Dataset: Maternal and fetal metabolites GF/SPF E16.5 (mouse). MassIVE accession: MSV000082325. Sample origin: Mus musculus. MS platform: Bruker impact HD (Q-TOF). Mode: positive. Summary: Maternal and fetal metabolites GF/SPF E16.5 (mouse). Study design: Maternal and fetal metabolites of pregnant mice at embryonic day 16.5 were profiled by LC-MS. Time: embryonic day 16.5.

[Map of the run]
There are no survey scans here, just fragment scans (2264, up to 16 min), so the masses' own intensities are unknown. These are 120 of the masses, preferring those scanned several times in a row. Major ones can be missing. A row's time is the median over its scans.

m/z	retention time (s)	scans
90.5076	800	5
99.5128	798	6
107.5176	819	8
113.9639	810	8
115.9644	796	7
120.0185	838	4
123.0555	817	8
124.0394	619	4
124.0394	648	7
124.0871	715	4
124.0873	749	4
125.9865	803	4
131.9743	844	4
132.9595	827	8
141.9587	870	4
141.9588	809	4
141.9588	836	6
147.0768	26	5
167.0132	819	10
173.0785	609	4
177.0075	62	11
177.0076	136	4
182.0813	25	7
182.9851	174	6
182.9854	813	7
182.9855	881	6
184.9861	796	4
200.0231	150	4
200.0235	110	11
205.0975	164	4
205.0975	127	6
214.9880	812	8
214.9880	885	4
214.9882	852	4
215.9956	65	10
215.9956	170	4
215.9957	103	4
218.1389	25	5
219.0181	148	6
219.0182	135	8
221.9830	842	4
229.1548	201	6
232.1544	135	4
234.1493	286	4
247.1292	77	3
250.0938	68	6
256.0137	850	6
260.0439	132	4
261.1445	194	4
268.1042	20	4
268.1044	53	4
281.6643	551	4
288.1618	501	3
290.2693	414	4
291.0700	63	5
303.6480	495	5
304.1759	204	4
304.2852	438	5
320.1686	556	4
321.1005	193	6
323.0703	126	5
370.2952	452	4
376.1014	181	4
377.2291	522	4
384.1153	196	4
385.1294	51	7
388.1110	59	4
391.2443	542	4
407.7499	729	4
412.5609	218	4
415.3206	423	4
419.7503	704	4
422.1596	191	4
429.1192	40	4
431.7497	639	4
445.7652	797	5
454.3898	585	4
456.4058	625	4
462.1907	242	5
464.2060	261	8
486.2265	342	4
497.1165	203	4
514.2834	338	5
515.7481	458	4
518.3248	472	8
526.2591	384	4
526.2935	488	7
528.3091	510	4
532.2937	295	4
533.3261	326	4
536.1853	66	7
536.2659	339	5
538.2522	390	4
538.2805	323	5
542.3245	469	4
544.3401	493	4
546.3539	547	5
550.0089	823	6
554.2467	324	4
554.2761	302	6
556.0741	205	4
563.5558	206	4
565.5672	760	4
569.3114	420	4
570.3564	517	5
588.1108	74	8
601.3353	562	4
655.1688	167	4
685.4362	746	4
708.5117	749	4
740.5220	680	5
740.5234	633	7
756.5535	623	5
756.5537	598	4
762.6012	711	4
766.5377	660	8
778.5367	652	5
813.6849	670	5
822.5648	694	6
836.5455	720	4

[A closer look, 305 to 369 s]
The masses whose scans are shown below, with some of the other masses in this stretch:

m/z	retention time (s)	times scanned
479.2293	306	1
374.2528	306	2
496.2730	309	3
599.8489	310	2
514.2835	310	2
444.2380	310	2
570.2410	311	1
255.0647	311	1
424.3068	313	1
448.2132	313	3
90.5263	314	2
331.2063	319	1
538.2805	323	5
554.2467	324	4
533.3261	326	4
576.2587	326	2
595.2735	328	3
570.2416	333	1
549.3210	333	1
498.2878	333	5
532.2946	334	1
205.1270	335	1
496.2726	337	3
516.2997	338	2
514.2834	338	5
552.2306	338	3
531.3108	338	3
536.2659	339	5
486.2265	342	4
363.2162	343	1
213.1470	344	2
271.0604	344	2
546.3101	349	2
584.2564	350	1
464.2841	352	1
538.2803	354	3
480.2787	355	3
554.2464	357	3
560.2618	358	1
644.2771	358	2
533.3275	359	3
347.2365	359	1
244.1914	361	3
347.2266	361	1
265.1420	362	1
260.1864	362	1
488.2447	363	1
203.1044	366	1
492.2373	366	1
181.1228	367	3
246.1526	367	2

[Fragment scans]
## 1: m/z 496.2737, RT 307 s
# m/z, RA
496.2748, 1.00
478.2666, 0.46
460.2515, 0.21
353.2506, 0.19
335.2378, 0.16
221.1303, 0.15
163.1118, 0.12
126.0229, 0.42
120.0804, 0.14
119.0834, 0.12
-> Ion formula C26H42NO6S+; adduct and structure open.

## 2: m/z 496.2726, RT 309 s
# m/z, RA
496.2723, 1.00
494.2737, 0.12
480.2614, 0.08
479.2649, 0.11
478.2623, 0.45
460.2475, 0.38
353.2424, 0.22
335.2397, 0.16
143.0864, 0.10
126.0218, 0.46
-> Ion formula C26H42NO6S+; adduct and structure open.

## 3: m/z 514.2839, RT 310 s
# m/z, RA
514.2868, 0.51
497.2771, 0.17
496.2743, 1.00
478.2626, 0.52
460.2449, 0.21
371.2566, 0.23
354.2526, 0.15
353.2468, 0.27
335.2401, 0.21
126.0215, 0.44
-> Precursor loses H2O to 496.2743, 2 H2O to 478.2626. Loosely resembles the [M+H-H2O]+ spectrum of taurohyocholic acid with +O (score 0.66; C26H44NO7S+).

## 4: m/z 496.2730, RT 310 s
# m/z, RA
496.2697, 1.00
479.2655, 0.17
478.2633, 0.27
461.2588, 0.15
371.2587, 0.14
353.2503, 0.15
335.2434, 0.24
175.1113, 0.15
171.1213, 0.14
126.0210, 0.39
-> Precursor loses H2O to 478.2633.

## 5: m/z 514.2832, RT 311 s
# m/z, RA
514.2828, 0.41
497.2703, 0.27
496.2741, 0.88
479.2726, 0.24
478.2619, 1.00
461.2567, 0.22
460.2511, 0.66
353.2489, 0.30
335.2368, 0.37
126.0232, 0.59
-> Likely formula C26H43NO7S ([M+H]+, ion C26H44NO7S+). Confidence 0.82. Class: Steroids and steroid derivatives.
Chance of each structure for C26H43NO7S [M+H]+: CC(CCC(=O)NCCS(=O)(=O)O)C1CCC2C3C(=O)C(O)C4CC(O)CCC4(C)C3CCC12C (in silico) 11% | 7-oxo-taurodeoxycholate, CC(CCC(=O)NCCS(=O)(=O)O)C1CCC2C3C(=O)CC4CC(O)CCC4(C)C3CC(O)C12C 9% | something else 80%
Assigned peaks: 514.2828: C26H44NO7S+ precursor | 496.2741: C26H42NO6S+ (loss of H2O) | 478.2619: C26H40NO5S+ (loss of 2 H2O) | 460.2511: C26H38NO4S+ (loss of 3 H2O) | 353.2489: C24H33O2+ | 335.2368: C24H31O+

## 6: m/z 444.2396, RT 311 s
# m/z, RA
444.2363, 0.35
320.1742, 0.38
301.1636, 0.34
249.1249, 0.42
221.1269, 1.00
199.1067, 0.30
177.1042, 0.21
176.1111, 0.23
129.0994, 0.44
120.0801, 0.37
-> Small ions: 120.0801 C8H10N+.

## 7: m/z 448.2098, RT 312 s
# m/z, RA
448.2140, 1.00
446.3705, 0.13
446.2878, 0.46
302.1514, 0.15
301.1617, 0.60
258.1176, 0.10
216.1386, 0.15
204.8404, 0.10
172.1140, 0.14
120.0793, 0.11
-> Precursor loses C6H10O4 to 302.1514.

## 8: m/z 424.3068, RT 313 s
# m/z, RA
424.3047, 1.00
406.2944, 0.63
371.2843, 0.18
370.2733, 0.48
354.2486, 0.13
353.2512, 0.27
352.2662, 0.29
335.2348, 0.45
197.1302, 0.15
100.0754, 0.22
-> Ion formula C24H42NO5+; adduct and structure open.

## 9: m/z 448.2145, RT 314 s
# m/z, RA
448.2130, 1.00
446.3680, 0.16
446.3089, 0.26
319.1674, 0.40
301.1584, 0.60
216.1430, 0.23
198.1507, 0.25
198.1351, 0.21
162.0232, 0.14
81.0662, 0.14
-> Unassigned.

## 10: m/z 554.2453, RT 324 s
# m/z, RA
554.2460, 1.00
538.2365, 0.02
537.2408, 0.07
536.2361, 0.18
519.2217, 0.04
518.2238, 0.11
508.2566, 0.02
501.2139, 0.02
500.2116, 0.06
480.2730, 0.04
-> Level 4: C27H34FN7O3P+.

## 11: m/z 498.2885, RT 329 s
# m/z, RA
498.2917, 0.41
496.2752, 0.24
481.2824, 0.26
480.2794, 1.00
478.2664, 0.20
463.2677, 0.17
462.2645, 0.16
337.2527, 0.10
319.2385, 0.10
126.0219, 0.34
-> Ion formula C26H44NO6S+; adduct and structure open. Confidence 1.00. Class: Steroids and steroid derivatives. Possibly formed in the source.
Assigned peaks: 498.2917: C26H44NO6S+ precursor | 480.2794: C26H42NO5S+ (loss of H2O) | 337.2527: C24H33O+ | 126.0219: C2H8NO3S+

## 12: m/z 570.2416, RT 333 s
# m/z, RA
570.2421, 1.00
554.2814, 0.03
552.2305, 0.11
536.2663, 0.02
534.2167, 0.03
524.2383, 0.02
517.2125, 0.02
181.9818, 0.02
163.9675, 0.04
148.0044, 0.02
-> Precursor loses H2O to 552.2305.

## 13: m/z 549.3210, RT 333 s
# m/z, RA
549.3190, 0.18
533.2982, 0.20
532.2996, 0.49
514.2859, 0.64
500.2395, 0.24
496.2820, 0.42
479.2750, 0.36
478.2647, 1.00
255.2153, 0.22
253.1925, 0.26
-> Ion formula C26H49N2O8S+; adduct and structure open. Another ion of the same compound would help confirm this. Confidence 0.94.
Assigned peaks: 549.3190: C26H49N2O8S+ precursor | 514.2859: C26H44NO7S+ (loss of H2O + NH3) | 478.2647: C26H40NO5S+ | 255.2153: C16H31S+

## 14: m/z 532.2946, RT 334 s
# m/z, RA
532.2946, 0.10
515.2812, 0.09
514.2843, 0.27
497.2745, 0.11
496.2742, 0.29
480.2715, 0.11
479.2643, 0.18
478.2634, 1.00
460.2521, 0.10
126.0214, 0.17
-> [M+H]+ of C26H45NO8S; a weak lead is CC(CC(O)C(=O)NCCS(=O)(=O)O)C1CCC2C3C(O)CC4CC(O)CCC4(C)C3CC(O)C12C or something close to it. Confidence 0.51. Class: Steroids and steroid derivatives.
Chance of each structure for C26H45NO8S [M+H]+: CC(CC(O)C(=O)NCCS(=O)(=O)O)C1CCC2C3C(O)CC4CC(O)CCC4(C)C3CC(O)C12C 22% | CC(CC(O)C(=O)NCCS(=O)(=O)O)C1CC(O)C2C3C(O)CC4CC(O)CCC4(C)C3CCC12C 3% | something else 75%
Assigned peaks: 532.2946: C26H46NO8S+ precursor | 514.2843: C26H44NO7S+ (loss of H2O) | 496.2742: C26H42NO6S+ (loss of 2 H2O) | 478.2634: C26H40NO5S+ (loss of 3 H2O) | 460.2521: C26H38NO4S+ | 126.0214: C2H8NO3S+

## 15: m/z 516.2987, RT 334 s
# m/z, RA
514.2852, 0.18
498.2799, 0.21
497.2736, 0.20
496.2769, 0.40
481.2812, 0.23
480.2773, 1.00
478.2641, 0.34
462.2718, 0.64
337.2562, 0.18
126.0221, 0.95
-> Likely taurohyocholic acid, CC(CCC(=O)NCCS(=O)(=O)O)C1CCC2C3C(O)C(O)C4CC(O)CCC4(C)C3CCC12C or a close isomer (C26H45NO7S, [M+H]+). Confidence 0.77. Class: Steroids and steroid derivatives.
Chance of each structure for C26H45NO7S [M+H]+: taurohyocholic acid, CC(CCC(=O)NCCS(=O)(=O)O)C1CCC2C3C(O)C(O)C4CC(O)CCC4(C)C3CCC12C 25% | CC(CCC(=O)NCCS(=O)(=O)O)C1CCC2C3CC(O)C4CC(O)CCC4(C)C3CC(O)C12C 5% | CC(CCC(=O)NCCS(=O)(=O)O)C1CCC2C3(O)CCC4CC(O)CCC4(C)C3CC(O)C12C 3% | something else 67%
Assigned peaks: 480.2773: C26H42NO5S+ (loss of 2 H2O) | 337.2562: C21H37OS+ (loss of C5H9NO6) | 126.0221: C2H8NO3S+

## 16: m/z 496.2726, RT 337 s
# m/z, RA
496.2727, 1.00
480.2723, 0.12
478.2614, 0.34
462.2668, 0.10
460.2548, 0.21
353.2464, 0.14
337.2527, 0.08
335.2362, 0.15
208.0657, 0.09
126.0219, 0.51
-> Appears at about the same time as scan 14, and the two masses fit one molecule, C26H45NO8S, as [M+H]+ there and [M+H-2H2O]+ here. The ion is then C26H42NO6S+.
Assigned peaks: 496.2727: C26H42NO6S+ precursor | 478.2614: C26H40NO5S+ (loss of H2O) | 353.2464: C24H33O2+ | 337.2527: C24H33O+ | 335.2362: C24H31O+ | 126.0219: C2H8NO3S+

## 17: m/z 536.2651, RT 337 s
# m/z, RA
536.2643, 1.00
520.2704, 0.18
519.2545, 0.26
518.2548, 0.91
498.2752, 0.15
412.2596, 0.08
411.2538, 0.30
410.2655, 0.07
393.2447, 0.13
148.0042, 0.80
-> [M+Na]+ of C26H43NO7S; a weak lead is CC(CCC(=O)NCCS(=O)(=O)O)C1CCC2C3C(O)CC4CC(O)CCC4(C)C3CC(=O)C12C or something close to it. Confidence 0.60. Class: Steroids and steroid derivatives.
Assigned peaks: 536.2643: C26H43NNaO7S+ precursor | 518.2548: C26H41NNaO6S+ (loss of H2O) | 411.2538: C21H40NaO4S+ (loss of C5H3NO3) | 410.2655: C24H37NNaO3+ (loss of C2H6O4S) | 148.0042: C2H7NNaO3S+

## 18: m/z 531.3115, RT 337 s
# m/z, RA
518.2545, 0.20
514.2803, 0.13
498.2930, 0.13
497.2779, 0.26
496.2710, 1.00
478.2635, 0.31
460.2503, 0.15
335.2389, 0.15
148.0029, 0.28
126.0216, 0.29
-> Comes out with scan 17, and together they fit one molecule, C26H43NO7S, as [M+Na]+ there and [M+NH4]+ here. The ion is then C26H47N2O7S+.
Chance of each structure for C26H43NO7S [M+NH4]+: 7-oxo-taurodeoxycholate, CC(CCC(=O)NCCS(=O)(=O)O)C1CCC2C3C(=O)CC4CC(O)CCC4(C)C3CC(O)C12C 17% | CC(CCC(=O)NCCS(=O)(=O)O)C1CCC2C3C(=O)C(O)C4CC(O)CCC4(C)C3CCC12C (in silico) 4% | something else 79%
Assigned peaks: 496.2710: C26H42NO6S+ (loss of H2O + NH3) | 478.2635: C26H40NO5S+ (loss of 2 H2O + NH3) | 460.2503: C26H38NO4S+ | 335.2389: C21H35OS+ (loss of C5H12N2O6) | 126.0216: C2H8NO3S+

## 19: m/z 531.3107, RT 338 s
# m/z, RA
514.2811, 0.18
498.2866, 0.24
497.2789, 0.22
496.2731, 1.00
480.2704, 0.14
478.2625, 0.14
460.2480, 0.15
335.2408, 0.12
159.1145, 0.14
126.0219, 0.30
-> Elutes with scan 17, and the two masses fit one molecule, C26H43NO7S, as [M+Na]+ there and [M+NH4]+ here. The ion is then C26H47N2O7S+.
Assigned peaks: 514.2811: C26H44NO7S+ (loss of NH3) | 496.2731: C26H42NO6S+ (loss of H2O + NH3) | 478.2625: C26H40NO5S+ (loss of 2 H2O + NH3) | 460.2480: C23H40O7S+• | 335.2408: C21H35OS+ (loss of C5H12N2O6) | 126.0219: C2H8NO3S+

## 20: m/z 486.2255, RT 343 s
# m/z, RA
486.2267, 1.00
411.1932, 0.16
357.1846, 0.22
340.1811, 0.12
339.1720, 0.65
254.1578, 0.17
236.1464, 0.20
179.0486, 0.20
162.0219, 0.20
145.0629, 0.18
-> Precursor loses C2H5NO2 to 411.1932.

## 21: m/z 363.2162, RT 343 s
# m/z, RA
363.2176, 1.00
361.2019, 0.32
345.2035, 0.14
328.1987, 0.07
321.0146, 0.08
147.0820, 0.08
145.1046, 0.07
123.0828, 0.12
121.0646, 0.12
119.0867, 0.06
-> Ion formula probably C21H31O5+.

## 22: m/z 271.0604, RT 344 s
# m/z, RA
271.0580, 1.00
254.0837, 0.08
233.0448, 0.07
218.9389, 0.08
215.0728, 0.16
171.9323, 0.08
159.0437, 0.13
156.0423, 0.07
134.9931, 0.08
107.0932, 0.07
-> Unassigned.

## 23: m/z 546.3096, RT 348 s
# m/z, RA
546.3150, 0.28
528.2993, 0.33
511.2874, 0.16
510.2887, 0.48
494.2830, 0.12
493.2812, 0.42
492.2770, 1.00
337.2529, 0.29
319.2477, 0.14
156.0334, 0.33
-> Likely formula C27H47NO8S ([M+H]+, ion C27H48NO8S+). Confidence 0.96. Class: Steroids and steroid derivatives.
Chance of each structure for C27H47NO8S [M+H]+: CC(CCC(=O)NC(CO)CS(=O)(=O)O)C1CCC2C3C(O)CC4CC(O)CCC4(C)C3CC(O)C12C 49% | CC(CCC(=O)NCC(O)CS(=O)(=O)O)C1CCC2C3C(O)CC4CC(O)CCC4(C)C3CC(O)C12C (in silico) 6% | something else 45%
Assigned peaks: 546.3150: C27H48NO8S+ precursor | 528.2993: C27H46NO7S+ (loss of H2O) | 510.2887: C27H44NO6S+ (loss of 2 H2O) | 492.2770: C27H42NO5S+ (loss of 3 H2O) | 337.2529: C24H33O+ | 319.2477: C17H35O5+ | 156.0334: C3H10NO4S+

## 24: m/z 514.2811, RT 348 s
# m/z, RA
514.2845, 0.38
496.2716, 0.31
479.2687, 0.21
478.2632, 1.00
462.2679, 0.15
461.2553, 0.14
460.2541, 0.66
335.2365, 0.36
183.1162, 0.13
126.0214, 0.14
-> This mass peaks at the same time as that of scan 14, and the two masses fit one molecule, C26H45NO8S, as [M+H]+ there and [M+H-H2O]+ here. That would make the ion C26H44NO7S+.
Chance of each structure for C26H43NO7S [M+H]+: 7-oxo-taurodeoxycholate, CC(CCC(=O)NCCS(=O)(=O)O)C1CCC2C3C(=O)CC4CC(O)CCC4(C)C3CC(O)C12C 38% | CC(CCC(=O)NCCS(=O)(=O)O)C1CCC23C4C(CC(O)C12C)C1(C)CCC(O)CC1CC43O 4% | something else 58%
Assigned peaks: 514.2845: C26H44NO7S+ precursor | 496.2716: C26H42NO6S+ (loss of H2O) | 478.2632: C26H40NO5S+ (loss of 2 H2O) | 335.2365: C24H31O+ | 183.1162: C14H15+ | 126.0214: C2H8NO3S+

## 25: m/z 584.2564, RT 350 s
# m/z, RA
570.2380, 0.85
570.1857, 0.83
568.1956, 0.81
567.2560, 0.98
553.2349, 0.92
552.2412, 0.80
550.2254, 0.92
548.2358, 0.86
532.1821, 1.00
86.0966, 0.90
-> Ion formula probably C29H36ClFN7O3+.

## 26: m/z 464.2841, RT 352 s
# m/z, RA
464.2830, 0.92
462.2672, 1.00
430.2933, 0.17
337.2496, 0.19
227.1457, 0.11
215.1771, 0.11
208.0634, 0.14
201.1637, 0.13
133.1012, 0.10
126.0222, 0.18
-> Ion formula probably C26H42NO4S+.

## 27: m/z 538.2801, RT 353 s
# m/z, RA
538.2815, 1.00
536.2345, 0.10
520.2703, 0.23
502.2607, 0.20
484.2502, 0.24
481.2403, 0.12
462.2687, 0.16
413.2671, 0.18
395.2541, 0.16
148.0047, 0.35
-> Level 3: C26H45NO7S | [M+Na]+ | Taurocholic acid or isomer | CC(CCC(=O)NCCS(=O)(=O)O)C1CCC2C3C(O)CC4CC(O)CCC4(C)C3CC(O)C12C. (Lipids and lipid-like molecules > Steroids and steroid derivatives).
Assigned peaks: 538.2815: C26H45NNaO7S+ precursor | 520.2703: C26H43NNaO6S+ (loss of H2O) | 462.2687: C26H40NO4S+ | 413.2671: C24H38NaO4+ (loss of C2H7NO3S) | 148.0047: C2H7NNaO3S+

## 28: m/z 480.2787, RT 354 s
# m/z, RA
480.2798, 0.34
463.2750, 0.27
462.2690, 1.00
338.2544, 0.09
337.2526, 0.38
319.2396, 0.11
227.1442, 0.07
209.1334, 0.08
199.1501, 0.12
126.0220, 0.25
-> Appears at about the same time as scan 27, and together they fit one molecule, C26H45NO7S, as [M+Na]+ there and [M+H-2H2O]+ here. The ion is then C26H42NO5S+.
Assigned peaks: 480.2798: C26H42NO5S+ precursor | 462.2690: C26H40NO4S+ (loss of H2O) | 337.2526: C24H33O+ | 227.1442: C16H19O+ | 209.1334: C16H17+ | 126.0220: C2H8NO3S+

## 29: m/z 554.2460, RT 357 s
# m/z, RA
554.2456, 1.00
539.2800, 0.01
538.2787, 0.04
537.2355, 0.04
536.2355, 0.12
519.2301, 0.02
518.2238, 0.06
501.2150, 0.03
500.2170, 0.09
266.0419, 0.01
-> Precursor loses H2O to 536.2355, 2 H2O to 518.2238. Ranked ion formulas (unconfirmed): C30H34F2N3O5+, score 0.17.

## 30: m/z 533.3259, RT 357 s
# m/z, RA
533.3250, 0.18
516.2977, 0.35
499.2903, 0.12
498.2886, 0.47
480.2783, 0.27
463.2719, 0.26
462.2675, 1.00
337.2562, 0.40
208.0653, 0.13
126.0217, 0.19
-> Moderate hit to Taurocholic acid, CC(CCC(=O)NCCS(=O)(=O)O)C1CCC2C3C(O)CC4CC(O)CCC4(C)C3CC(O)C12C; C26H45NO7S as [M+NH4]+. The formula is firmer than the structure. Belongs to Steroids and steroid derivatives.
Assigned peaks: 533.3250: C26H49N2O7S+ precursor | 516.2977: C26H46NO7S+ (loss of NH3) | 498.2886: C26H44NO6S+ (loss of H2O + NH3) | 480.2783: C26H42NO5S+ (loss of 2 H2O + NH3) | 462.2675: C26H40NO4S+ | 337.2562: C21H37OS+ (loss of C5H12N2O6) | 126.0217: C2H8NO3S+

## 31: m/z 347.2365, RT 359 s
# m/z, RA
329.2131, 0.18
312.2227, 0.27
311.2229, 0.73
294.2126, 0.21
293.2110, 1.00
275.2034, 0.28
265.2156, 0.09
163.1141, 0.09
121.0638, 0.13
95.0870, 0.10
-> Not annotated.

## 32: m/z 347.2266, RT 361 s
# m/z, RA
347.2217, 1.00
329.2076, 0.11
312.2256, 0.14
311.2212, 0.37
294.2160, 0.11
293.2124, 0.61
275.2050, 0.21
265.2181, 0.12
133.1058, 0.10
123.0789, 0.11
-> No annotation.

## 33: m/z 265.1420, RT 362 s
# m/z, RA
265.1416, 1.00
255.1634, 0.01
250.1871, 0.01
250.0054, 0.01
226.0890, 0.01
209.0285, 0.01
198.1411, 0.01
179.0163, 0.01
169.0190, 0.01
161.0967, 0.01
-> Ion formula C13H22NaO4+; adduct and structure open. Another ion of the same compound would help confirm this.

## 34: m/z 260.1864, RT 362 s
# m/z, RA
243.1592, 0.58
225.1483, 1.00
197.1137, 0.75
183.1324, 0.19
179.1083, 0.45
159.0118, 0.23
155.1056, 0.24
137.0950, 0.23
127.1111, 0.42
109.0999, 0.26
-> Ion formula C13H26NO4+; adduct and structure open.

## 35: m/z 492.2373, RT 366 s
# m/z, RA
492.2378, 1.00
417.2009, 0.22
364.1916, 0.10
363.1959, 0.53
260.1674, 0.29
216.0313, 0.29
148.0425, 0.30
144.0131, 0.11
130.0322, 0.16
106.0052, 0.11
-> Likely formula C21H37N3O8S ([M+H]+, ion C21H38N3O8S+). Confidence 0.89. Class: Carboxylic acids and derivatives.
Assigned peaks: 492.2378: C21H38N3O8S+ precursor | 363.1959: C16H31N2O5S+ (loss of C5H7NO3) | 260.1674: C13H26NO2S+ | 148.0425: C5H10NO2S+ | 130.0322: C5H8NOS+

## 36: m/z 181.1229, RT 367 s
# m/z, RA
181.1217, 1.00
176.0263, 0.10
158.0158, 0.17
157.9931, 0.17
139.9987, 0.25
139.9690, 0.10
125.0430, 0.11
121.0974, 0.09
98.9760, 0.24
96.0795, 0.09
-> Ion formula C11H17O2+; adduct and structure open. This scan alone may not settle the call.

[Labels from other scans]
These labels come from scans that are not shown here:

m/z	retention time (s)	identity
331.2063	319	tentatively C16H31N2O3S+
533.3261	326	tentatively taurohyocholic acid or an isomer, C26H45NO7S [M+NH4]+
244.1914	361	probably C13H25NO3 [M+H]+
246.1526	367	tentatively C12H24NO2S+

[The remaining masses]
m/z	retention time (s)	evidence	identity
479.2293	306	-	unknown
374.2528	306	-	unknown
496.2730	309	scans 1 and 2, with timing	probably [M+H-H2O]+ of the molecule that gives 514.2835 (C26H43NO7S)
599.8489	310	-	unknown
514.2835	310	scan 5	probably C26H43NO7S [M+H]+
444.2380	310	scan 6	unknown
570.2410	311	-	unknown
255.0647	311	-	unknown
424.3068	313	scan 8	probably C24H42NO5+
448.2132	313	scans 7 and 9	unknown
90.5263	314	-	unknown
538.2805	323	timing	probably [M+Na]+ of the molecule that gives 533.3261 (tentatively taurohyocholic acid or an isomer)
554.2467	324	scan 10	C27H34FN7O3P+
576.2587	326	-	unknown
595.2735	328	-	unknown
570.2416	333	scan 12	unknown
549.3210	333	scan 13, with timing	probably [M+NH4]+ of the molecule that gives 532.2946 (C26H45NO8S)
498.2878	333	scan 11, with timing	probably [M+H-H2O]+ of the molecule that gives 516.2997 (likely taurohyocholic acid or an isomer)
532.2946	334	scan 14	tentatively CC(CC(O)C(=O)NCCS(=O)(=O)O)C1CCC2C3C(O)CC4CC(O)CCC4(C)C3CC(O)C12C or an isomer, C26H45NO8S [M+H]+
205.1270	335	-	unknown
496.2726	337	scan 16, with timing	probably [M+H-2H2O]+ of the molecule that gives 532.2946 (C26H45NO8S)
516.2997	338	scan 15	likely taurohyocholic acid or an isomer, C26H45NO7S [M+H]+
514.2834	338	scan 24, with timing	probably [M+H-H2O]+ of the molecule that gives 532.2946 (C26H45NO8S)
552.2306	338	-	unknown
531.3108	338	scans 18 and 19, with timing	probably [M+NH4]+ of the molecule that gives 536.2659 (C26H43NO7S)
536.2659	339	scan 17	tentatively CC(CCC(=O)NCCS(=O)(=O)O)C1CCC2C3C(O)CC4CC(O)CCC4(C)C3CC(=O)C12C or an isomer, C26H43NO7S [M+Na]+
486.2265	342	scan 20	unknown
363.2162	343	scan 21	tentatively C21H31O5+
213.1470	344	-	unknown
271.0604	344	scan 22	unknown
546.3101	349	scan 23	probably C27H47NO8S [M+H]+
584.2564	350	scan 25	tentatively C29H36ClFN7O3+
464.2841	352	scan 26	tentatively C26H42NO4S+
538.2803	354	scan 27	tentatively Taurocholic acid or an isomer, C26H45NO7S [M+Na]+
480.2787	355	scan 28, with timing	probably [M+H-2H2O]+ of the molecule that gives 533.3275 (tentatively Taurocholic acid or an isomer)
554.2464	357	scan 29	unknown
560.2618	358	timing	probably [M+2Na-H]+ of the molecule that gives 538.2803 (tentatively Taurocholic acid or an isomer)
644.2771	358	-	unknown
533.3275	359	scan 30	tentatively Taurocholic acid or an isomer, C26H45NO7S [M+NH4]+
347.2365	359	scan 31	unknown
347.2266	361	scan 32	unknown
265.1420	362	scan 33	probably C13H22NaO4+
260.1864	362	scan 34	probably C13H26NO4+
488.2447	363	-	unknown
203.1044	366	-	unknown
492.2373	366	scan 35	probably C21H37N3O8S [M+H]+
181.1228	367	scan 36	probably C11H17O2+

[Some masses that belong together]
- At 310 s, 2 masses probably come from one molecule, C26H43NO7S: 514.2835 [M+H]+ and 496.2730 [M+H-H2O]+.
- At 326 s, 2 masses probably come from one molecule, tentatively taurohyocholic acid or an isomer (C26H45NO7S): 533.3261 [M+NH4]+ and 538.2805 [M+Na]+.
- At 334 s, 4 masses probably come from one molecule, tentatively CC(CC(O)C(=O)NCCS(=O)(=O)O)C1CCC2C3C(O)CC4CC(O)CCC4(C)C3CC(O)C12C or an isomer (C26H45NO8S): 532.2946 [M+H]+, 549.3210 [M+NH4]+, 514.2834 [M+H-H2O]+ and 496.2726 [M+H-2H2O]+.
- At 338 s, 2 masses probably come from one molecule, likely taurohyocholic acid or an isomer (C26H45NO7S): 516.2997 [M+H]+ and 498.2878 [M+H-H2O]+.
- At 339 s, 2 masses probably come from one molecule, tentatively CC(CCC(=O)NCCS(=O)(=O)O)C1CCC2C3C(O)CC4CC(O)CCC4(C)C3CC(=O)C12C or an isomer (C26H43NO7S): 536.2659 [M+Na]+ and 531.3108 [M+NH4]+.
- At 354 s, 2 masses probably come from one molecule, tentatively Taurocholic acid or an isomer (C26H45NO7S): 538.2803 [M+Na]+ and 560.2618 [M+2Na-H]+.
- At 359 s, 2 masses probably come from one molecule, tentatively Taurocholic acid or an isomer (C26H45NO7S): 533.3275 [M+NH4]+ and 480.2787 [M+H-2H2O]+.